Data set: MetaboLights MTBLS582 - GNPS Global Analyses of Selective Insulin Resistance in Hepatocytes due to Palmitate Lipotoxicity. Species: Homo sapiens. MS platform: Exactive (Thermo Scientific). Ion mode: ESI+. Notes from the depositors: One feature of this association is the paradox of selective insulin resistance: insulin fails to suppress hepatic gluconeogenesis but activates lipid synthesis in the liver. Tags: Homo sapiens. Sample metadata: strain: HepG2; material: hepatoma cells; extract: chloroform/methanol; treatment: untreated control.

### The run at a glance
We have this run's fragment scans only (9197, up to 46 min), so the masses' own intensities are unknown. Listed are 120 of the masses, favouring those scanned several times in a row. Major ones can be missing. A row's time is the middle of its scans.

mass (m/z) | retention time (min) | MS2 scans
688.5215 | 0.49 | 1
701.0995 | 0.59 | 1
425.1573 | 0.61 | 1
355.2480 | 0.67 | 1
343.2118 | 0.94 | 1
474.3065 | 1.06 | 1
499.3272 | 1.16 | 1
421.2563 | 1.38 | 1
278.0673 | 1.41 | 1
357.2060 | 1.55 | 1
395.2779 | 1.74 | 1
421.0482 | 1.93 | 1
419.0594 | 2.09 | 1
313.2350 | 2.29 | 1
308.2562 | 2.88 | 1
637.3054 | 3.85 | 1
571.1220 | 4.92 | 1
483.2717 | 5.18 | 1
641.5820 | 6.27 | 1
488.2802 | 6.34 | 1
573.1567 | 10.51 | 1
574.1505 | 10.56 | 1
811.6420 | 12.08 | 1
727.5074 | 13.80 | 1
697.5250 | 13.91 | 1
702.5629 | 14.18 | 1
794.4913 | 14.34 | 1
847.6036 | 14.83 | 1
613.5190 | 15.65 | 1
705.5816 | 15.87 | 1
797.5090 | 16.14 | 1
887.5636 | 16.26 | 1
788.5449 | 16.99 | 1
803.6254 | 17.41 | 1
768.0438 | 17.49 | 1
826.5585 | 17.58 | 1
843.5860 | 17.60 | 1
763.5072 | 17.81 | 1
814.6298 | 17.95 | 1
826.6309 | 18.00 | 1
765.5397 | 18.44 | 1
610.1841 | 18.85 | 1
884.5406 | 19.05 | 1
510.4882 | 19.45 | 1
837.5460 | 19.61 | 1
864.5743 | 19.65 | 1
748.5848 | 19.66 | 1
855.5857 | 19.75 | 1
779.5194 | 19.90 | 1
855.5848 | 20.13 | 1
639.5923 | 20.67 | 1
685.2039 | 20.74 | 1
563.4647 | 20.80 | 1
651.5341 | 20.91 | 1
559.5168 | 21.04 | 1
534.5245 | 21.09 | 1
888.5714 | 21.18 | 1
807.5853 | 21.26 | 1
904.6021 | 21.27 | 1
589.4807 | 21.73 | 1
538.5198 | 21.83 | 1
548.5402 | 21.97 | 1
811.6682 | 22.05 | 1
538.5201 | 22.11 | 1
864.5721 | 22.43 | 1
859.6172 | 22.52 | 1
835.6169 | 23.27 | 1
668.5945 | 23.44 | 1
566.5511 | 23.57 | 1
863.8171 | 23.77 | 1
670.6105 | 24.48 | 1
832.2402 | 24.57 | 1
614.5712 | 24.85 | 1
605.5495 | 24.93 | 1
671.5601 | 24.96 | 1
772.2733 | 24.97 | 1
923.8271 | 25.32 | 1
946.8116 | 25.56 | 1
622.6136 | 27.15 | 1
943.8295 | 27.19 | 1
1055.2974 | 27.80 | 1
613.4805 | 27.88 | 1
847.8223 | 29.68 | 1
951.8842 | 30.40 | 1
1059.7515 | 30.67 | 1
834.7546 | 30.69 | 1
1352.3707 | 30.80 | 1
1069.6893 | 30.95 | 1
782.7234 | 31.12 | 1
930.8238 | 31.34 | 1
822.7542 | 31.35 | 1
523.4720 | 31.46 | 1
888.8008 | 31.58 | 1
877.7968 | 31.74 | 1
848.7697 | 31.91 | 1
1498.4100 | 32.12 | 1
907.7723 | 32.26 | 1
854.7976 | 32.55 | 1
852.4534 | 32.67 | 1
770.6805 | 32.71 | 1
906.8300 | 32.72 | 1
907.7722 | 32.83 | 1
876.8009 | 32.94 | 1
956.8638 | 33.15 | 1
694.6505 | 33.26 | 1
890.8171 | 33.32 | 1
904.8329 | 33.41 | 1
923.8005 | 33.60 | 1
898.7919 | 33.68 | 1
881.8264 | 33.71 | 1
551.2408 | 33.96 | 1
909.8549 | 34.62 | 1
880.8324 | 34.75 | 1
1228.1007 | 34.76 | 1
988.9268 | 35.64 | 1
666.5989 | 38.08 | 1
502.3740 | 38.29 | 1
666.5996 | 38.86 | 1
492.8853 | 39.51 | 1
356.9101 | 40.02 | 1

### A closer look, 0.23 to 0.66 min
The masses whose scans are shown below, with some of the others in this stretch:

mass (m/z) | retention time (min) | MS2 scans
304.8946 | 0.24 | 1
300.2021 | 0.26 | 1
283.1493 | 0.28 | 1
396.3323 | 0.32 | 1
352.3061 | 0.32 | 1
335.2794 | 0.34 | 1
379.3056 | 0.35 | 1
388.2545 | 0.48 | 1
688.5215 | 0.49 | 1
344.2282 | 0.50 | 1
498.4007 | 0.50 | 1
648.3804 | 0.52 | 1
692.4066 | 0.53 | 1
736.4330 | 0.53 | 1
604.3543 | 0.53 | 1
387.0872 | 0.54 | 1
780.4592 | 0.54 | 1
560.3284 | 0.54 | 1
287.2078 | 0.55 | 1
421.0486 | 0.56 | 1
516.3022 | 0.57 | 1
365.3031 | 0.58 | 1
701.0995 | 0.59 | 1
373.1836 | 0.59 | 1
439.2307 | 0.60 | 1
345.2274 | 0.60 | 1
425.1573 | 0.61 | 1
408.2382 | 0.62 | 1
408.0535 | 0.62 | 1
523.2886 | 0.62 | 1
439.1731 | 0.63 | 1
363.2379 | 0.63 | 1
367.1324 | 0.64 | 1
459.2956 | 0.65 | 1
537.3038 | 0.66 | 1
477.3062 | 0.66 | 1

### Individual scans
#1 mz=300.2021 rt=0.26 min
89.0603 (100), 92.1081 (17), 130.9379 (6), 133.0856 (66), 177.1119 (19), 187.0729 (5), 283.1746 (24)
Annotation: [M+NH4]+ of C12H26O7, probably Hexaethylene glycol, OCCOCCOCCOCCOCCOCCO. Likely class: Organooxygen compounds. A better scan would help confirm this.
Chance of each structure for C12H26O7 [M+NH4]+:
- Hexaethylene glycol, OCCOCCOCCOCCOCCOCCO, p=88%
- none of these, p=12%

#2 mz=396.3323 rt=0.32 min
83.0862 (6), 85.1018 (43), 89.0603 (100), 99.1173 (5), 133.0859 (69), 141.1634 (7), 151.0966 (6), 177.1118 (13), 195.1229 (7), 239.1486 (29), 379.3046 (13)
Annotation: Peaks explained: 133.0859 C6H13O3+, 89.0603 C4H9O2+. C20H46NO6+; most likely C20H42O6 as [M+NH4]+. No structure assigned. Likely class: Organooxygen compounds.
Chance of each structure for C20H42O6 [M+NH4]+:
- 2-[2-[2-[2-(2-decoxyethoxy)ethoxy]ethoxy]ethoxy]ethanol, CCCCCCCCCCOCCOCCOCCOCCOCCO, p=52%
- CCCCC(C)CCCCOCCOCCOCCOCCOCCO, p=6%
- CCCCCCC(C)CCOCCOCCOCCOCCOCCO, p=5%
- CC(C)CCCCCCCOCCOCCOCCOCCOCCO, p=4%
- CCCCCC(C)CCCOCCOCCOCCOCCOCCO, p=4%
- none of these, p=29%

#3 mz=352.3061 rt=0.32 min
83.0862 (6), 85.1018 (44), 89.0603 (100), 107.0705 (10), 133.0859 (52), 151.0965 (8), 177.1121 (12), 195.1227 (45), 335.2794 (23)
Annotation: Fragments: 335.2794 C18H39O5+, 195.1227 C8H19O5+, 85.1018 C6H13+. C18H42NO5+; most likely C18H38O5 as [M+NH4]+. No structure assigned. Likely class: Organooxygen compounds.
Chance of each structure for C18H38O5 [M+NH4]+:
- 2-[2-[2-(2-decoxyethoxy)ethoxy]ethoxy]ethanol, CCCCCCCCCCOCCOCCOCCOCCO, p=20%
- 2-[2-[2-[2-(8-methylnonoxy)ethoxy]ethoxy]ethoxy]ethanol, CC(C)CCCCCCCOCCOCCOCCOCCO, p=5%
- none of these, p=75%

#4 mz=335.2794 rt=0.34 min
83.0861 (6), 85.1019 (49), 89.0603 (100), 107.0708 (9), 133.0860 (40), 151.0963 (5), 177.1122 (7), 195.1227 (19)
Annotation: Assigned ions: 195.1227 C8H19O5+, 107.0708 C4H11O3+, 85.1019 C6H13+. Composition C18H39O5+; not identified further. Likely class: Organooxygen compounds.

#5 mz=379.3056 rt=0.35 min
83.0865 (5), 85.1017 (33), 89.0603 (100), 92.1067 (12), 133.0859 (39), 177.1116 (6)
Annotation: Assigned ions: 133.0859 C6H13O3+, 89.0603 C4H9O2+, 85.1017 C6H13+. Tentatively 2-[2-[2-[2-(2-decoxyethoxy)ethoxy]ethoxy]ethoxy]ethanol, CCCCCCCCCCOCCOCCOCCOCCOCCO or a related isomer (C20H42O6, [M+H]+). Likely class: Organooxygen compounds.
Chance of each structure for C20H42O6 [M+H]+:
- 2-[2-[2-[2-(2-decoxyethoxy)ethoxy]ethoxy]ethoxy]ethanol, CCCCCCCCCCOCCOCCOCCOCCOCCO, p=36%
- CCCCCCC(C)CCOCCOCCOCCOCCOCCO, p=6%
- none of these, p=58%

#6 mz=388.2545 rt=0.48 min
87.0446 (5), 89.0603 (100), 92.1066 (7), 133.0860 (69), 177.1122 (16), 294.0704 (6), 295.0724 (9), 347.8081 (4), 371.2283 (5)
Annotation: Best structure, with high confidence: Octaethylene glycol, OCCOCCOCCOCCOCCOCCOCCOCCO (C16H34O9, [M+NH4]+). Likely class: Organooxygen compounds.
Chance of each structure for C16H34O9 [M+NH4]+:
- Octaethylene glycol, OCCOCCOCCOCCOCCOCCOCCOCCO, p=90%
- none of these, p=10%

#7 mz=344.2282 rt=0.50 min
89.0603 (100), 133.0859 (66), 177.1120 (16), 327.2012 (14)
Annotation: Peaks explained: 177.1120 C8H17O4+, 133.0859 C6H13O3+, 89.0603 C4H9O2+. Best structure, with high confidence: heptaethylene glycol, OCCOCCOCCOCCOCCOCCOCCO (C14H30O8, [M+NH4]+). Likely class: Organooxygen compounds.
Chance of each structure for C14H30O8 [M+NH4]+:
- heptaethylene glycol, OCCOCCOCCOCCOCCOCCOCCO, p=96%
- none of these, p=4%

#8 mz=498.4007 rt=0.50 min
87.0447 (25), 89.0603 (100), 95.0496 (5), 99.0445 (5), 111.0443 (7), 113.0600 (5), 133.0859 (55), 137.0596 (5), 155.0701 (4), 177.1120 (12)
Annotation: Fragment formulas: 177.1120 C8H17O4+, 133.0859 C6H13O3+, 111.0443 C6H7O2+, 99.0445 C5H7O2+, 89.0603 C4H9O2+, 87.0447 C4H7O2+. C25H56NO8+; most likely C25H52O8 as [M+NH4]+. No structure assigned. Likely class: Organooxygen compounds.
Chance of each structure for C25H52O8 [M+NH4]+:
- CCCCCCCCCCCOCCOCCOCCOCCOCCOCCOCCO, p=55%
- none of these, p=45%

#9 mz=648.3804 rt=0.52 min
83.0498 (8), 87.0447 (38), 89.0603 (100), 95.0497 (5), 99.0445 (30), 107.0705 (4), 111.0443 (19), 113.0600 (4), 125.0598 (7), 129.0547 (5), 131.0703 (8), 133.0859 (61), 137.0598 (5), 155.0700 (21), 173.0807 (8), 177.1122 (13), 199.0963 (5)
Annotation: Assigned ions: 133.0859 C6H13O3+, 89.0603 C4H9O2+, 87.0447 C4H7O2+. C28H58NO15+; most likely C28H54O15 as [M+NH4]+. No structure assigned.
Chance of each structure for C28H54O15 [M+NH4]+:
- OCCOCCOCCOCCOCCOCCOC1COC2C(OCCOCCOCCOCCOCCO)COC12 (in silico), p=14%
- none of these, p=86%

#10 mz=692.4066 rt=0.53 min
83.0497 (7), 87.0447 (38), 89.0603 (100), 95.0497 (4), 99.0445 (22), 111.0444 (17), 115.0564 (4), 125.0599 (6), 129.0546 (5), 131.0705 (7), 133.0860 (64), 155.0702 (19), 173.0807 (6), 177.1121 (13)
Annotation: Fragment formulas: 155.0702 C8H11O3+, 133.0860 C6H13O3+, 111.0444 C6H7O2+, 99.0445 C5H7O2+, 89.0603 C4H9O2+, 87.0447 C4H7O2+. C30H62NO16+; most likely C30H58O16 as [M+NH4]+. No structure assigned.

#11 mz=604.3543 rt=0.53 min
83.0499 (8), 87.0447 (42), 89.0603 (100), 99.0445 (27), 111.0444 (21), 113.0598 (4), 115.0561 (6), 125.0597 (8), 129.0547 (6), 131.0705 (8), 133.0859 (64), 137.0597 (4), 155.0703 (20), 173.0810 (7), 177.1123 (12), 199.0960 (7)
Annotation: Assigned ions: 155.0703 C8H11O3+, 133.0859 C6H13O3+, 111.0444 C6H7O2+, 99.0445 C5H7O2+, 89.0603 C4H9O2+, 87.0447 C4H7O2+. C26H54NO14+; most likely C26H50O14 as [M+NH4]+. No structure assigned.

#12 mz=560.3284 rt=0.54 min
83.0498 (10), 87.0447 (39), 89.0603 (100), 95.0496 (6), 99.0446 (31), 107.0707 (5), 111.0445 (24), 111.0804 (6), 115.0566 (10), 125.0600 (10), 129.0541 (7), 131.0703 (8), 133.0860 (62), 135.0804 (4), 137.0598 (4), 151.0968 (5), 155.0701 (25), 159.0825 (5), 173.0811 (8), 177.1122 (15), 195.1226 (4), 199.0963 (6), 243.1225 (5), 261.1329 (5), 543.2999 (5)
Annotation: Peaks explained: 133.0860 C6H13O3+, 89.0603 C4H9O2+. C24H50NO13+; most likely C24H46O13 as [M+NH4]+. No structure assigned.

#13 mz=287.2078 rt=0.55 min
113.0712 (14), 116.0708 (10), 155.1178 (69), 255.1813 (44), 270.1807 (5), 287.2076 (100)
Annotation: Fragments: 155.1178 C8H15N2O+, 116.0708 C5H10NO2+, 113.0712 C5H9N2O+. Composition C13H27N4O3+; not identified further.

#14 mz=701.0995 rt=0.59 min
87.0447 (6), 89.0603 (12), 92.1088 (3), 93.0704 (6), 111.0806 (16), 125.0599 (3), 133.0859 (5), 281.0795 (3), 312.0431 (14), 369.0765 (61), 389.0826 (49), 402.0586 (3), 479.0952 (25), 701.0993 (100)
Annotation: Fragments with one fitting formula: 111.0806 C7H11O+, 93.0704 C7H9+, 89.0603 C4H9O2+, 87.0447 C4H7O2+. No confident formula. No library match.

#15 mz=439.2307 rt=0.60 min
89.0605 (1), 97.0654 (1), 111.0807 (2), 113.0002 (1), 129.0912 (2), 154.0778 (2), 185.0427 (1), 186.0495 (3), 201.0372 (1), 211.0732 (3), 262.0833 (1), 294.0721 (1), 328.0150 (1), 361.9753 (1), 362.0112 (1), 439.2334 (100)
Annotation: Fragments with one fitting formula: 129.0912 C7H13O2+, 111.0807 C7H11O+, 97.0654 C6H9O+, 89.0605 C4H9O2+. No confident formula. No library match.

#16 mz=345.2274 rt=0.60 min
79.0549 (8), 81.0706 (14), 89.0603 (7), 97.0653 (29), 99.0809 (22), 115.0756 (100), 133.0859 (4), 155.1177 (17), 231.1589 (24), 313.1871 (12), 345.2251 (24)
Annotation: Composition C18H33O6+; not identified further. Another ion of the same compound would help confirm this.

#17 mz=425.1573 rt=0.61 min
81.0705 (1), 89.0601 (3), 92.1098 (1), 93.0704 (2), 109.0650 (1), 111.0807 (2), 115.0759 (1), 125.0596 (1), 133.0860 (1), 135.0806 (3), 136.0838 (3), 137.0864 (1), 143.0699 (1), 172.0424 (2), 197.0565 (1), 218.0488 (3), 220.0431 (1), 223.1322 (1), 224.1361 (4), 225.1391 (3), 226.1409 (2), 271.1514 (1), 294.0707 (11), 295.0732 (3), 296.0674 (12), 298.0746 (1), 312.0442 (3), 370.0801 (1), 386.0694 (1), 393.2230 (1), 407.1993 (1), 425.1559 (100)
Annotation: Fragments with one fitting formula: 135.0806 C9H11O+, 115.0759 C6H11O2+, 111.0807 C7H11O+, 93.0704 C7H9+, 89.0601 C4H9O2+. No confident formula. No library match.

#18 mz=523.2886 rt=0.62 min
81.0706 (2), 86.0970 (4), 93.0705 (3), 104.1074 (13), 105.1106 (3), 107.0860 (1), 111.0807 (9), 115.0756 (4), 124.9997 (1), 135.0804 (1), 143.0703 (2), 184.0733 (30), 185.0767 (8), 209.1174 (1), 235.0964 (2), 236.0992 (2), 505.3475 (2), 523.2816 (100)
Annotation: Fragments with one fitting formula: 115.0756 C6H11O2+, 111.0807 C7H11O+, 104.1074 C5H14NO+, 93.0705 C7H9+, 86.0970 C5H12N+. No confident formula. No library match.

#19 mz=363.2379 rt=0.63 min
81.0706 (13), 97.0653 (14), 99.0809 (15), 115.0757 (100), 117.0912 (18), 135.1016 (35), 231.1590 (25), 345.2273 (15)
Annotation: Fragments: 135.1016 C6H15O3+, 115.0757 C6H11O2+. C18H35O7+; most likely C18H34O7 as [M+H]+. No structure assigned. Likely class: Fatty Acyls.
Chance of each structure for C18H34O7 [M+H]+:
- CCC(CO)(COC(=O)CCCCCO)COC(=O)CCCCCO, p=41%
- none of these, p=59%

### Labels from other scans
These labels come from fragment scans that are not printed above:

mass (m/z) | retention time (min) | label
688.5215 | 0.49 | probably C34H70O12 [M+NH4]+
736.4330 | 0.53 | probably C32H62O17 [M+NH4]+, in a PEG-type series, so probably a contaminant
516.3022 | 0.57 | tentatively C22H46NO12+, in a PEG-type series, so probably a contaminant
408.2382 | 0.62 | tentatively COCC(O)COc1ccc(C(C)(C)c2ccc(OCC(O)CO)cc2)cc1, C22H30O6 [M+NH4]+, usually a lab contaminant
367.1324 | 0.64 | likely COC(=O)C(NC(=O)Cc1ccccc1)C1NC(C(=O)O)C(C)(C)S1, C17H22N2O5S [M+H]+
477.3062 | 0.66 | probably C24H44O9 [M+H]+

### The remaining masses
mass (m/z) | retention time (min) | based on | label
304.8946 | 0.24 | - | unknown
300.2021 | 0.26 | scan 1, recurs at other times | likely Hexaethylene glycol, C12H26O7 [M+NH4]+, usually a lab contaminant (perhaps background, or a peak's tail)
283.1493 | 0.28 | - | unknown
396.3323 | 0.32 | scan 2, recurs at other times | probably C20H42O6 [M+NH4]+ (perhaps background, or a peak's tail)
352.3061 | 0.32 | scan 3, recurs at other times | probably C18H38O5 [M+NH4]+ (perhaps background, or a peak's tail)
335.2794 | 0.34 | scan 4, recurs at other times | C18H39O5+ (perhaps background, or a peak's tail)
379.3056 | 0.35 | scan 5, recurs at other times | tentatively 2-[2-[2-[2-(2-decoxyethoxy)ethoxy]ethoxy]ethoxy]ethanol or an isomer, C20H42O6 [M+H]+, usually a lab contaminant (perhaps background, or a peak's tail)
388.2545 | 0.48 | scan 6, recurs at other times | Octaethylene glycol, C16H34O9 [M+NH4]+, usually a lab contaminant (perhaps background, or a peak's tail)
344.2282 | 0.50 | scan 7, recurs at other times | heptaethylene glycol, C14H30O8 [M+NH4]+, usually a lab contaminant (perhaps background, or a peak's tail)
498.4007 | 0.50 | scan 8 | probably C25H52O8 [M+NH4]+
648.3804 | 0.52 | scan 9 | probably C28H54O15 [M+NH4]+, in a PEG-type series, so probably a contaminant
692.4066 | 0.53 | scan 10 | probably C30H58O16 [M+NH4]+, in a PEG-type series, so probably a contaminant
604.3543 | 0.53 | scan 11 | probably C26H50O14 [M+NH4]+, in a PEG-type series, so probably a contaminant
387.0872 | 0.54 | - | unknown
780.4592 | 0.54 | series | likely a PEG-type polymer or detergent, one of a series with steps of C2H4O
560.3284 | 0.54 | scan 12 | probably C24H46O13 [M+NH4]+, in a PEG-type series, so probably a contaminant
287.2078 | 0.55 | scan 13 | C13H27N4O3+
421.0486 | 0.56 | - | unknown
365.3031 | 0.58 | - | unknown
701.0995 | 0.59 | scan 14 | unknown
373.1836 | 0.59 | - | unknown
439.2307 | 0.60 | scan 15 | unknown
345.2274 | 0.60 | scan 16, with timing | probably [M+H-H2O]+ of the molecule that gives 363.2379 (C18H34O7)
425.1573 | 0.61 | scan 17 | unknown
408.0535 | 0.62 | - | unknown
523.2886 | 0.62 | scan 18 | unknown
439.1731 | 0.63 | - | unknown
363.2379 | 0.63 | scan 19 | probably C18H34O7 [M+H]+
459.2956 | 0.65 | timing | probably [M+H-H2O]+ of the molecule that gives 477.3062 (C24H44O9)
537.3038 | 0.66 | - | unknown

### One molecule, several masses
- At 0.63 min, 2 masses probably come from one molecule, C18H34O7: 363.2379 [M+H]+ and 345.2274 [M+H-H2O]+.
- At 0.66 min, 2 masses probably come from one molecule, C24H44O9: 477.3062 [M+H]+ and 459.2956 [M+H-H2O]+.